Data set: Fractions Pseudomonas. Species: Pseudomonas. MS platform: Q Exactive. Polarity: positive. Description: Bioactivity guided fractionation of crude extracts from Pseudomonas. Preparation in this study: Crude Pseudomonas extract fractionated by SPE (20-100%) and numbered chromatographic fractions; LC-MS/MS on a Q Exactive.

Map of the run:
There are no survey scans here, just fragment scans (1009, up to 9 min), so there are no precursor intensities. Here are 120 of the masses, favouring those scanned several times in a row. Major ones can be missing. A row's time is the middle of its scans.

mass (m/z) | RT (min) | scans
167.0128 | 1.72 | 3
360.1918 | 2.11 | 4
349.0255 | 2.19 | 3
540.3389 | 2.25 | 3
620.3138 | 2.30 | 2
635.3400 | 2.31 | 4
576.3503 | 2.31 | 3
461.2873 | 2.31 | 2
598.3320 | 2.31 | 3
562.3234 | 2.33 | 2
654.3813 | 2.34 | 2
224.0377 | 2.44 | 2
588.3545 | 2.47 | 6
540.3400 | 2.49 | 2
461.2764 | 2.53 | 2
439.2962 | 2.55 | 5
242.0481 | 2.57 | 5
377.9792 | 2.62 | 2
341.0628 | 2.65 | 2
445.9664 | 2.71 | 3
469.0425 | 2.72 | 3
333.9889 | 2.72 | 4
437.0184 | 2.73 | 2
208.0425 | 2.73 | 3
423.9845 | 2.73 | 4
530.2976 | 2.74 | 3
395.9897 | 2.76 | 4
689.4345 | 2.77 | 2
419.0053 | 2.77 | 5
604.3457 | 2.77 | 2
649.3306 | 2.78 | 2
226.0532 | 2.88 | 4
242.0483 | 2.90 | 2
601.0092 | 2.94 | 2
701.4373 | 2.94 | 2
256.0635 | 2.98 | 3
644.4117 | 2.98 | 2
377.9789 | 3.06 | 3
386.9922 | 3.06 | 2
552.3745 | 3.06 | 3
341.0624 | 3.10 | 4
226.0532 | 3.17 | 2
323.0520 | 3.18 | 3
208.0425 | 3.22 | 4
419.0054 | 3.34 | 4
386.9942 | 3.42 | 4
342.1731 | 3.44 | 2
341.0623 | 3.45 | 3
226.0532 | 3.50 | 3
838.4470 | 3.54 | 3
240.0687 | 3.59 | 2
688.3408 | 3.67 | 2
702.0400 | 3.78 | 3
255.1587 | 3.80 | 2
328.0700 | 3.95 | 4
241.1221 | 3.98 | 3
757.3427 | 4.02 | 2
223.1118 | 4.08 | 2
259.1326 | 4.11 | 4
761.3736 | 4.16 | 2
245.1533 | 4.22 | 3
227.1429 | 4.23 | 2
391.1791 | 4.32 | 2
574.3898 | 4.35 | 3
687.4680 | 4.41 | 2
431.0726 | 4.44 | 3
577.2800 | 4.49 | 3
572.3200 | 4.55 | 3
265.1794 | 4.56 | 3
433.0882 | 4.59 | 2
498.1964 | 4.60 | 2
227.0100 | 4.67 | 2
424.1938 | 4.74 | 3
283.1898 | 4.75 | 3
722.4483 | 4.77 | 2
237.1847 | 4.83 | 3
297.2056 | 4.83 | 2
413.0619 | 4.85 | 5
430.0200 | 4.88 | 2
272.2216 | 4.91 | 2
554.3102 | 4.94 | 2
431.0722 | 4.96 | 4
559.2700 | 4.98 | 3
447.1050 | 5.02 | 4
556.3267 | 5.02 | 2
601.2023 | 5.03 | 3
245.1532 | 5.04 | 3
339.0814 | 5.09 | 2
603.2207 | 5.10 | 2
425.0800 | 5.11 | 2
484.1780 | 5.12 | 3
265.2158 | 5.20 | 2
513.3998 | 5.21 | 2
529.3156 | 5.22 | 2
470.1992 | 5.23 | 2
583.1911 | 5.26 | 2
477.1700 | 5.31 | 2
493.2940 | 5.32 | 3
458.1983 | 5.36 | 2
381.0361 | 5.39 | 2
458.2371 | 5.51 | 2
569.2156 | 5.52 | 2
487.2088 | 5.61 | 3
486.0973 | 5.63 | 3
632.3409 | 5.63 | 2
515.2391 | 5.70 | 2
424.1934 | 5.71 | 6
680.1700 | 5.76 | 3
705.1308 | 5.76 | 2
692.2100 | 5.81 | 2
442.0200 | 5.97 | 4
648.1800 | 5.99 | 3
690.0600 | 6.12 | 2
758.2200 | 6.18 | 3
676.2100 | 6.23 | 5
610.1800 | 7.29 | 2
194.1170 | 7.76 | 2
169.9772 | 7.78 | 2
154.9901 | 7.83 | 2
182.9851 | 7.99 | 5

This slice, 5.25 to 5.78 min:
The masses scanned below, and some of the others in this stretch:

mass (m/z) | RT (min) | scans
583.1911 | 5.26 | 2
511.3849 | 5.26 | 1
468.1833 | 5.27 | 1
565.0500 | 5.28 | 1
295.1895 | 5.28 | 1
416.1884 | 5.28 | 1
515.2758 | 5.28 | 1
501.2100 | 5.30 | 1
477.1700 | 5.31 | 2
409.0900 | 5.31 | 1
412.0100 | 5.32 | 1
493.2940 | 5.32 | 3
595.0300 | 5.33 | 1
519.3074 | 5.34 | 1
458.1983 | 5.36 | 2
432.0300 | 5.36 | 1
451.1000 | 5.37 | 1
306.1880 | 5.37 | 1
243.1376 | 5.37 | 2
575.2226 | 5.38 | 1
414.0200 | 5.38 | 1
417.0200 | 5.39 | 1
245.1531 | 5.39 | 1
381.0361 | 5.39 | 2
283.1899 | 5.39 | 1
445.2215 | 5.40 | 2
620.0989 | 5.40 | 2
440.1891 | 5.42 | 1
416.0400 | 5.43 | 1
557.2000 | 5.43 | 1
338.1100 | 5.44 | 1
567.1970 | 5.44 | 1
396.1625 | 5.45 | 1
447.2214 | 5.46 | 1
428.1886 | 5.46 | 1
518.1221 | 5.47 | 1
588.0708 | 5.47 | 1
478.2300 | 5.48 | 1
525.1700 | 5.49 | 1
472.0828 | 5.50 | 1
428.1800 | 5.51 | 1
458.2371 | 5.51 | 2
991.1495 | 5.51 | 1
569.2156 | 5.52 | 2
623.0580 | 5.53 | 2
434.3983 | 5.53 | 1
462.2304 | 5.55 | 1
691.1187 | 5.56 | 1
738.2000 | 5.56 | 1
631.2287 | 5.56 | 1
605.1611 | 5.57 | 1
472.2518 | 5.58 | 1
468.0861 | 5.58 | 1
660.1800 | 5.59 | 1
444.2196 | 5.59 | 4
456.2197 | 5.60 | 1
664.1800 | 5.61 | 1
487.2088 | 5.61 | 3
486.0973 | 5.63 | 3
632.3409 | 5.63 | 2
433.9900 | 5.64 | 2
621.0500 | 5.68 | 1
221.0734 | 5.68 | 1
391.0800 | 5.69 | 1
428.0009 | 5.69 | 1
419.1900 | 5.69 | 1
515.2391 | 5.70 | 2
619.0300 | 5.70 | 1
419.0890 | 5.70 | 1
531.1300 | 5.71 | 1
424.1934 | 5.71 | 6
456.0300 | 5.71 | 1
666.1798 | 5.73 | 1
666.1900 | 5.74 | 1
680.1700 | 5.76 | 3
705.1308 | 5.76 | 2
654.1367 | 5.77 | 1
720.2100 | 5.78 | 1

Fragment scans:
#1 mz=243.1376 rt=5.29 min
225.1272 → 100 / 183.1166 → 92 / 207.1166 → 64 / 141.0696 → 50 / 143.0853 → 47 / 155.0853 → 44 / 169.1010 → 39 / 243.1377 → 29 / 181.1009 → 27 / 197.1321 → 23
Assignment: Ion formula C16H19O2+; adduct and structure open. (p = 1.00).
Peak assignments: 141.0696 = C11H9+ | 143.0853 = C11H11+ | 155.0853 = C12H11+ | 169.1010 = C13H13+ | 181.1009 = C14H13+ | 183.1166 = C14H15+ | 197.1321 = C15H17+ | 207.1166 = C16H15+ | 225.1272 = C16H17O+ | 243.1377 = precursor

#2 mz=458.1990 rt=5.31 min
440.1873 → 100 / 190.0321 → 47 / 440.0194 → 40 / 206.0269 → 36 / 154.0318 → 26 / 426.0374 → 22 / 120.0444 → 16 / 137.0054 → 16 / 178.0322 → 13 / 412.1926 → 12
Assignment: Likely formula C25H31NO5S ([M+H]+, ion C25H32NO5S+). (p = 0.90).
Peak assignments: 120.0444 = C7H6NO+ | 137.0054 = C7H5OS+ | 154.0318 = C7H8NOS+ | 178.0322 = C9H8NOS+ | 190.0321 = C10H8NOS+ | 206.0269 = C10H8NO2S+ | 412.1926 = C24H30NO3S+ | 440.1873 = C25H30NO4S+

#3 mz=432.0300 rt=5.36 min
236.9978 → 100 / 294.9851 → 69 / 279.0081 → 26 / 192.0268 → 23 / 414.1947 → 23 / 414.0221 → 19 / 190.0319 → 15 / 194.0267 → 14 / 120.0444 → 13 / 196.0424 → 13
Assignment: Formula only (level 4): C16H7F2N7O4S, [M+H]+.

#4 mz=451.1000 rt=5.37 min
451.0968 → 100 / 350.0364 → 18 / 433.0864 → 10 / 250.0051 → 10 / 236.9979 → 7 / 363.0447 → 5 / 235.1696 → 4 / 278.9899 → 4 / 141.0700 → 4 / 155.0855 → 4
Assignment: Fragments with one fitting formula: 155.0855 C12H11+, 141.0700 C11H9+.

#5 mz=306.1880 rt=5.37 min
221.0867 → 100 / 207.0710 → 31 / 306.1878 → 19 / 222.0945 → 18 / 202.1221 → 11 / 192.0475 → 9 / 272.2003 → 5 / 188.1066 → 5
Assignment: Formula candidates: C18H28NOS+ 0.42.

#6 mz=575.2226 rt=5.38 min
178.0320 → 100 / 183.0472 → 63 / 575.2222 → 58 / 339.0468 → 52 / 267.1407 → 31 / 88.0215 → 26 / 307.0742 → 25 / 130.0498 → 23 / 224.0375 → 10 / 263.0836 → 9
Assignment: Fragments with one fitting formula: 130.0498 C5H8NO3+.

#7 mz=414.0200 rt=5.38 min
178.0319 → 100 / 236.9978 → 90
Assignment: Elutes with scan 3, and the two masses fit one molecule, C16H7F2N7O4S, as [M+H]+ there and [M+H-H2O]+ here. Going by this scan only: Formula candidates: C15H10F2N3O7S+ 0.19.

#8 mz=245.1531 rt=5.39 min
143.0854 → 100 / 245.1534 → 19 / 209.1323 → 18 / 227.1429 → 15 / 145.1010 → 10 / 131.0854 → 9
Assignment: Ion formula C16H21O2+; adduct and structure open. (p = 1.00).
Peak assignments: 131.0854 = C10H11+ | 143.0854 = C11H11+ | 145.1010 = C11H13+ | 209.1323 = C16H17+ | 227.1429 = C16H19O+ | 245.1534 = precursor

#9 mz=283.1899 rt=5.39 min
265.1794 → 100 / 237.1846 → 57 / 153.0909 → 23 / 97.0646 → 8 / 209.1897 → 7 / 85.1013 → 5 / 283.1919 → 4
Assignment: Likely formula C16H26O4 ([M+H]+, ion C16H27O4+). (p = 1.00).
Peak assignments: 85.1013 = C6H13+ | 97.0646 = C6H9O+ | 153.0909 = C9H13O2+ | 209.1897 = C14H25O+ | 237.1846 = C15H25O2+ | 265.1794 = C16H25O3+ | 283.1919 = precursor

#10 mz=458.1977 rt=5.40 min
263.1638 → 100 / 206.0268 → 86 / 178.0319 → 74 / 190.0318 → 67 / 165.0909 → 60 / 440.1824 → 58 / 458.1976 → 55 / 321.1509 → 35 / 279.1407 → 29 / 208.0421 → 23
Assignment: Likely formula C25H31NO5S ([M+H]+, ion C25H32NO5S+). This scan alone may not settle the call. (p = 0.78).
Peak assignments: 165.0909 = C10H13O2+ | 178.0319 = C9H8NOS+ | 190.0318 = C10H8NOS+ | 206.0268 = C10H8NO2S+ | 208.0421 = C10H10NO2S+ | 263.1638 = C16H23O3+ | 279.1407 = C16H23O2S+ | 321.1509 = C18H25O3S+ | 458.1976 = precursor

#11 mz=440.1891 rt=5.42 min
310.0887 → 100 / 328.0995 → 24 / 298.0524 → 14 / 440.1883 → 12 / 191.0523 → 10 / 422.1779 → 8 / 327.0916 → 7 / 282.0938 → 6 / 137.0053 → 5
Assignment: Tentative composition C25H30NO4S+. (p = 0.65).
Peak assignments: 137.0053 = C7H5OS+ | 191.0523 = C11H11OS+ | 282.0938 = C17H16NOS+ | 298.0524 = C16H12NO3S+ | 310.0887 = C18H16NO2S+ | 328.0995 = C18H18NO3S+ | 422.1779 = C25H28NO3S+ | 440.1883 = precursor

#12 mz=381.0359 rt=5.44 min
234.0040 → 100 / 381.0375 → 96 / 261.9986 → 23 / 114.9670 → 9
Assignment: Tentative composition C19H13N2O3S2+. (p = 0.67).
Peak assignments: 114.9670 = C4H3S2+ | 234.0040 = C11H8NOS2+ | 261.9986 = C12H8NO2S2+ | 381.0375 = precursor

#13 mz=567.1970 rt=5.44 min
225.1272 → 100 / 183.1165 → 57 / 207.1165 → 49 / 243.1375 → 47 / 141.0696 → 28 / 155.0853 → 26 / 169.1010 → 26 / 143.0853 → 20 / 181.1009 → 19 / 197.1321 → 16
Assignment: Fragments with one fitting formula: 169.1010 C13H13+, 155.0853 C12H11+, 143.0853 C11H11+, 141.0696 C11H9+. Formula candidates: C29H31N2O10+ 0.13.

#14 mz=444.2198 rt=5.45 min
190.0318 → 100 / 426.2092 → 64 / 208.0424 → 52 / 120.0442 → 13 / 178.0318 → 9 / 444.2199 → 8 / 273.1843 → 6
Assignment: Likely formula C25H33NO4S ([M+H]+, ion C25H34NO4S+). (p = 0.97).
Peak assignments: 120.0442 = C7H6NO+ | 178.0318 = C9H8NOS+ | 190.0318 = C10H8NOS+ | 208.0424 = C10H10NO2S+ | 273.1843 = C18H25O2+ | 426.2092 = C25H32NO3S+ | 444.2199 = precursor

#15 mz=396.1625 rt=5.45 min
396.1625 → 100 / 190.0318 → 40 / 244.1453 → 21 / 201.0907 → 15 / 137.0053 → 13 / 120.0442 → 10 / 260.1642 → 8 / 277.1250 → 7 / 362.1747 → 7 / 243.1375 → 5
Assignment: Tentative composition C23H26NO3S+. (p = 0.71).
Peak assignments: 120.0442 = C7H6NO+ | 137.0053 = C7H5OS+ | 190.0318 = C10H8NOS+ | 201.0907 = C13H13O2+ | 243.1375 = C16H19O2+ | 244.1453 = C16H20O2+• | 260.1642 = C16H22NO2+ | 277.1250 = C16H21O2S+ | 362.1747 = C23H24NO3+ | 396.1625 = precursor

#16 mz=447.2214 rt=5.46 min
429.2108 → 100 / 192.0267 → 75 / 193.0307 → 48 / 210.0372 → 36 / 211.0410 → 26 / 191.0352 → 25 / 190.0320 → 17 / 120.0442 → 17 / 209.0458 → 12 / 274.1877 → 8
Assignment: Mass differences fit H2O to 429.2108. Formula candidates: C20H32N4NaO6+ 0.37.

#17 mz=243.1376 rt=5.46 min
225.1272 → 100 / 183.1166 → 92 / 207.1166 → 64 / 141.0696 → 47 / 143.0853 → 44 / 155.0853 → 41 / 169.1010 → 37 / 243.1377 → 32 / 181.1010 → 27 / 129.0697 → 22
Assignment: Ion formula C16H19O2+; adduct and structure open. (p = 1.00).
Peak assignments: 129.0697 = C10H9+ | 141.0696 = C11H9+ | 143.0853 = C11H11+ | 155.0853 = C12H11+ | 169.1010 = C13H13+ | 181.1010 = C14H13+ | 183.1166 = C14H15+ | 207.1166 = C16H15+ | 225.1272 = C16H17O+ | 243.1377 = precursor

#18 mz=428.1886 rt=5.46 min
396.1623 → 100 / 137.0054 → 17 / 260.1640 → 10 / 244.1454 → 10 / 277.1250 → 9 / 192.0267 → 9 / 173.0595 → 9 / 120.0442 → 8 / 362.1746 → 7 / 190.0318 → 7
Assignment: Likely formula C24H29NO4S ([M+H]+, ion C24H30NO4S+). (p = 0.96).
Peak assignments: 120.0442 = C7H6NO+ | 137.0054 = C7H5OS+ | 173.0595 = C11H9O2+ | 190.0318 = C10H8NOS+ | 244.1454 = C16H20O2+• | 260.1640 = C16H22NO2+ | 277.1250 = C16H21O2S+ | 362.1746 = C23H24NO3+ | 396.1623 = C23H26NO3S+

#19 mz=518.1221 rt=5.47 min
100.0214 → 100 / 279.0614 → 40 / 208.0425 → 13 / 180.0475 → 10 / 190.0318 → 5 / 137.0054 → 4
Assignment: Formula candidates: C23H24N3O9S+ 0.15.

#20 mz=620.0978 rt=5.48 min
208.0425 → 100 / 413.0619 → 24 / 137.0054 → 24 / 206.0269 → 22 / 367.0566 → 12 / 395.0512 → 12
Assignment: Tentative composition C30H26N3O6S3+. (p = 0.55).
Peak assignments: 137.0054 = C7H5OS+ | 206.0269 = C10H8NO2S+ | 208.0425 = C10H10NO2S+

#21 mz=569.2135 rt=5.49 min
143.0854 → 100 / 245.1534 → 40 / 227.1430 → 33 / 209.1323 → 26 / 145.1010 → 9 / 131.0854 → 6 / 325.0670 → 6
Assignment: Fragments with one fitting formula: 145.1010 C11H13+, 143.0854 C11H11+, 131.0854 C10H11+. Formula candidates: C32H34NaO8+ 0.20; C29H33N2O10+ 0.13.

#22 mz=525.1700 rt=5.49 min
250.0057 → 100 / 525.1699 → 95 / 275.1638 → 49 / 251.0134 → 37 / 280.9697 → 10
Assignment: Formula candidates: C18H34KN2O13+ 0.25.

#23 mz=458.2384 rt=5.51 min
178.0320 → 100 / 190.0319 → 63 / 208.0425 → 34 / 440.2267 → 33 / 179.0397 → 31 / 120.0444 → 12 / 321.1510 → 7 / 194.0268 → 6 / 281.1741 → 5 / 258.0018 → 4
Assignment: Mass differences fit H2O to 440.2267. Formula candidates: C23H40NO4S2+ 0.09.

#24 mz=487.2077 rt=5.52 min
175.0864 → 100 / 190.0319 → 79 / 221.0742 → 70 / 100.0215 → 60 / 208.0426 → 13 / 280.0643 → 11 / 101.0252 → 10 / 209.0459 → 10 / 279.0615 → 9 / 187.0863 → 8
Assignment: Formula candidates: C26H35N2O3S2+ 0.20.

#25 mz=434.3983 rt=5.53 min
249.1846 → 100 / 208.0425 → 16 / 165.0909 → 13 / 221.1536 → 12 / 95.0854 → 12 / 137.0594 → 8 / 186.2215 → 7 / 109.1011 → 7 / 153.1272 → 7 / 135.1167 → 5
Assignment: Ion formula C28H52NO2+; adduct and structure open. (p = 0.99).
Peak assignments: 95.0854 = C7H11+ | 109.1011 = C8H13+ | 135.1167 = C10H15+ | 137.0594 = C8H9O2+ | 153.1272 = C10H17O+ | 165.0909 = C10H13O2+ | 186.2215 = C12H28N+ | 221.1536 = C14H21O2+ | 249.1846 = C16H25O2+

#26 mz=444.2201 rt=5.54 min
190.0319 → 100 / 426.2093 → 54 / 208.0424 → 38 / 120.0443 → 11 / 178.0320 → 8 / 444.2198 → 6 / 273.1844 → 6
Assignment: Ion formula C25H34NO4S+; adduct and structure open. (p = 0.98).
Peak assignments: 120.0443 = C7H6NO+ | 178.0320 = C9H8NOS+ | 190.0319 = C10H8NOS+ | 208.0424 = C10H10NO2S+ | 273.1844 = C18H25O2+ | 426.2093 = C25H32NO3S+ | 444.2198 = precursor

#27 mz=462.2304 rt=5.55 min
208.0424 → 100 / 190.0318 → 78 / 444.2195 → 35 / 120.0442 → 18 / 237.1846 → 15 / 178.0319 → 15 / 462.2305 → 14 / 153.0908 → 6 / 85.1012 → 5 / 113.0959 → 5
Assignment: Likely formula C25H35NO5S ([M+H]+, ion C25H36NO5S+). (p = 0.80).
Peak assignments: 85.1012 = C6H13+ | 113.0959 = C7H13O+ | 120.0442 = C7H6NO+ | 153.0908 = C9H13O2+ | 178.0319 = C9H8NOS+ | 190.0318 = C10H8NOS+ | 208.0424 = C10H10NO2S+ | 237.1846 = C15H25O2+ | 444.2195 = C25H34NO4S+ | 462.2305 = precursor

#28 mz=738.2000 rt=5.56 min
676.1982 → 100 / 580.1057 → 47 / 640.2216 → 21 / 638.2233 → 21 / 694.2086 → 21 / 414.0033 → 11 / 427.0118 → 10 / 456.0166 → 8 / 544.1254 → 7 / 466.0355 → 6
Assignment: Mass differences fit CO2 to 694.2086, H3PO4 to 640.2216.

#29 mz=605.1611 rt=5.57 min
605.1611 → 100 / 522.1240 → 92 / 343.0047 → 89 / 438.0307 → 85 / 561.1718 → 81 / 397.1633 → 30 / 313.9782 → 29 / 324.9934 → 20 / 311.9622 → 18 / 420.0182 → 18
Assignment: Mass differences fit CO2 to 561.1718. Formula candidates: C19H35N4O14P2+ 0.32.

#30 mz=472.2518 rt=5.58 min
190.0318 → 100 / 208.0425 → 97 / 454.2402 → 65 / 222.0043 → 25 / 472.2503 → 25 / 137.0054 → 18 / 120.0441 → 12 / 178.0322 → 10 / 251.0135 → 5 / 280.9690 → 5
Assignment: Likely formula C27H37NO4S ([M+H]+, ion C27H38NO4S+). (p = 0.72).
Peak assignments: 120.0441 = C7H6NO+ | 137.0054 = C7H5OS+ | 178.0322 = C9H8NOS+ | 190.0318 = C10H8NOS+ | 208.0425 = C10H10NO2S+ | 454.2402 = C27H36NO3S+ | 472.2503 = precursor

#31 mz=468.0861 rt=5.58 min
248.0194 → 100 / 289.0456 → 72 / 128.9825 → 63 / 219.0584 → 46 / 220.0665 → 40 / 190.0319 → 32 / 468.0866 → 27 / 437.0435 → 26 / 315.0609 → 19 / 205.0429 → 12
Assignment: Likely formula C23H21N3O2S3 ([M+H]+, ion C23H22N3O2S3+). (p = 0.98).
Peak assignments: 128.9825 = C5H5S2+ | 190.0319 = C10H8NOS+ | 205.0429 = C10H9N2OS+ | 219.0584 = C11H11N2OS+ | 220.0665 = C11H12N2OS+• | 248.0194 = C12H10NOS2+ | 289.0456 = C14H13N2OS2+ | 315.0609 = C16H15N2OS2+ | 437.0435 = C22H17N2O2S3+ | 468.0866 = precursor

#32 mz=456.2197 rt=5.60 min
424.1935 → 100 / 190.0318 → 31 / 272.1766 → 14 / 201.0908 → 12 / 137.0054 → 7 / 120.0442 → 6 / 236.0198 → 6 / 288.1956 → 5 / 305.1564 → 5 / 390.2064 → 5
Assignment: Tentative composition C26H34NO4S+. This scan alone may not settle the call. (p = 0.71).
Candidates for C26H33NO4S [M+H]+, with the chance of each: 0.09 COc1ccc2scc(C(=O)NC3C(CC=CCCCC(=O)O)CC4CC3C4(C)C)c2c1 (in silico) | 0.03 CC(CCCc1ccccc1)C(O)C=CC1CCC(=O)N1CCCc1ccc(C(=O)O)s1 | 0.88 not listed
Peak assignments: 120.0442 = C7H6NO+ | 137.0054 = C7H5OS+ | 190.0318 = C10H8NOS+ | 201.0908 = C13H13O2+ | 272.1766 = C18H24O2+• | 288.1956 = C18H26NO2+ | 305.1564 = C18H25O2S+ | 390.2064 = C25H28NO3+ | 424.1935 = C25H30NO3S+

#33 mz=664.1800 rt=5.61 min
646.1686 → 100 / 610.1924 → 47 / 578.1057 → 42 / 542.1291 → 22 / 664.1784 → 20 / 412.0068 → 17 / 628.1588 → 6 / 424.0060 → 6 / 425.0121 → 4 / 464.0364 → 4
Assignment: Mass differences fit H2O to 646.1686.

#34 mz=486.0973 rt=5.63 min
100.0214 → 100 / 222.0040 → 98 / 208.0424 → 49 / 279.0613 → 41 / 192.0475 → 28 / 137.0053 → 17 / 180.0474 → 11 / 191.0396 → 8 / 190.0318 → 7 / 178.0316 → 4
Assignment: Tentative composition C23H24N3O3S3+. (p = 0.64).
Peak assignments: 100.0214 = C4H6NS+ | 137.0053 = C7H5OS+ | 178.0316 = C9H8NOS+ | 180.0474 = C9H10NOS+ | 190.0318 = C10H8NOS+ | 192.0475 = C10H10NOS+ | 208.0424 = C10H10NO2S+ | 222.0040 = C10H8NOS2+ | 279.0613 = C13H15N2OS2+

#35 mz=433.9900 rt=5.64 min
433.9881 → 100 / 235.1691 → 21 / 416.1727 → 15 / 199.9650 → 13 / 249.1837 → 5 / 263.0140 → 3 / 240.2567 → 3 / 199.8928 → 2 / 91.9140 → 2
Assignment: Tentative composition C20H11Cl2N3NaOS+. This ion alone may not settle the call.

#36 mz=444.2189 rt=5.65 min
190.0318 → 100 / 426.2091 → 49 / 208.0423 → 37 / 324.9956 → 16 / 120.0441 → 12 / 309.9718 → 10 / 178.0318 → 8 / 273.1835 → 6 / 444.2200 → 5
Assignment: Likely formula C25H33NO4S ([M+H]+, ion C25H34NO4S+). (p = 0.97).
Peak assignments: 120.0441 = C7H6NO+ | 178.0318 = C9H8NOS+ | 190.0318 = C10H8NOS+ | 208.0423 = C10H10NO2S+ | 273.1835 = C18H25O2+ | 426.2091 = C25H32NO3S+ | 444.2200 = precursor

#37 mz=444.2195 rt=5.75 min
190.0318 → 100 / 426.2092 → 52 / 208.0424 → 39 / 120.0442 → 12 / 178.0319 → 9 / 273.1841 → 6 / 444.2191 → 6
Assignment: Likely formula C25H33NO4S ([M+H]+, ion C25H34NO4S+). (p = 0.97).
Peak assignments: 120.0442 = C7H6NO+ | 178.0319 = C9H8NOS+ | 190.0318 = C10H8NOS+ | 208.0424 = C10H10NO2S+ | 273.1841 = C18H25O2+ | 426.2092 = C25H32NO3S+ | 444.2191 = precursor

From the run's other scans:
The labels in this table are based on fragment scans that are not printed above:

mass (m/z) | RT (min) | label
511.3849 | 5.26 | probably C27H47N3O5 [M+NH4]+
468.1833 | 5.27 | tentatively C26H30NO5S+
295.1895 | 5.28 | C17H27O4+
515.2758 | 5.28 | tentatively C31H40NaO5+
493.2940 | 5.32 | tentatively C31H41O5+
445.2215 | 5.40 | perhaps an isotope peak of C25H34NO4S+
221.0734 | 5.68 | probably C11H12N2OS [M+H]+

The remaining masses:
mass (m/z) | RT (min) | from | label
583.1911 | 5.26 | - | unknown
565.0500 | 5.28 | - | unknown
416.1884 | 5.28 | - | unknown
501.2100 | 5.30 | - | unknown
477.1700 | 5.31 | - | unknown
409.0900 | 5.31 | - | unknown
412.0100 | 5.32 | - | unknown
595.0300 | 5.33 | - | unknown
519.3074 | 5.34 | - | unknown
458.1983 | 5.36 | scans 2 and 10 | probably C25H31NO5S [M+H]+
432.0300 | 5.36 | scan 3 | probably C16H7F2N7O4S [M+H]+
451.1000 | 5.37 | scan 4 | unknown
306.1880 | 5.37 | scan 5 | unknown
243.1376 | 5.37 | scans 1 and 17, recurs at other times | C16H19O2+ (perhaps background, or a peak's tail)
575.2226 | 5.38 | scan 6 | unknown
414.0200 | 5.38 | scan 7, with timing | probably [M+H-H2O]+ of the molecule that gives 432.0300 (C16H7F2N7O4S)
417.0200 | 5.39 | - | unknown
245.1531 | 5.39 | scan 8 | C16H21O2+
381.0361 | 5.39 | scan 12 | tentatively C19H13N2O3S2+
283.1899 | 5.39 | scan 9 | probably C16H26O4 [M+H]+
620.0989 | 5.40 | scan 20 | tentatively C30H26N3O6S3+
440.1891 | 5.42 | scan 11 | tentatively C25H30NO4S+
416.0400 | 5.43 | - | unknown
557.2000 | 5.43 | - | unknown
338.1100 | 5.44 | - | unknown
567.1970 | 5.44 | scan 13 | unknown
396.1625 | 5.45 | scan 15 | tentatively C23H26NO3S+
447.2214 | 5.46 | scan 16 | unknown
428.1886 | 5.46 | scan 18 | probably C24H29NO4S [M+H]+
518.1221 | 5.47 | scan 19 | unknown
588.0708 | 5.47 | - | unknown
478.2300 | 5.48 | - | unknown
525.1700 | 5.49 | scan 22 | unknown
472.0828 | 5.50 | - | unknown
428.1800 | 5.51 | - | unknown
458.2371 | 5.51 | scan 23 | unknown
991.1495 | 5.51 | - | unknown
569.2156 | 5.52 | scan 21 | unknown
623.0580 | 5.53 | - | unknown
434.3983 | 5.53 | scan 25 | C28H52NO2+
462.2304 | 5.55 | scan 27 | probably C25H35NO5S [M+H]+
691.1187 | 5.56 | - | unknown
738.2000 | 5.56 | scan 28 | unknown
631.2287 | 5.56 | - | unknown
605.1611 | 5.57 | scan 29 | unknown
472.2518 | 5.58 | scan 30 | probably C27H37NO4S [M+H]+
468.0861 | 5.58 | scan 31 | probably C23H21N3O2S3 [M+H]+
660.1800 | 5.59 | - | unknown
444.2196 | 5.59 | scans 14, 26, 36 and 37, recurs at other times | probably C25H33NO4S [M+H]+ (perhaps background, or a peak's tail)
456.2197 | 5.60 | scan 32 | tentatively C26H34NO4S+
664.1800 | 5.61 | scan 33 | unknown
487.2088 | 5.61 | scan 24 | unknown
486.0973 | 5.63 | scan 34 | tentatively C23H24N3O3S3+
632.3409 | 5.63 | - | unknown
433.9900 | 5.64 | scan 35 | tentatively C20H11Cl2N3NaOS+
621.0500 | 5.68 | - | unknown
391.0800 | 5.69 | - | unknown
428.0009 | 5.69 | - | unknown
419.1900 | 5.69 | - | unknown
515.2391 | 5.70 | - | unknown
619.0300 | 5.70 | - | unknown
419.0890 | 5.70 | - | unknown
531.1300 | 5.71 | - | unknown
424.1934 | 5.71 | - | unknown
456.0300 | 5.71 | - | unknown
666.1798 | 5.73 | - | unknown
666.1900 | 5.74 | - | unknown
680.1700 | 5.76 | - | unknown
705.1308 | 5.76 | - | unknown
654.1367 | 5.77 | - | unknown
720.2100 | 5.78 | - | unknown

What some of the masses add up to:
- At 5.36 min, 2 masses probably come from one molecule, C16H7F2N7O4S: 432.0300 [M+H]+ and 414.0200 [M+H-H2O]+.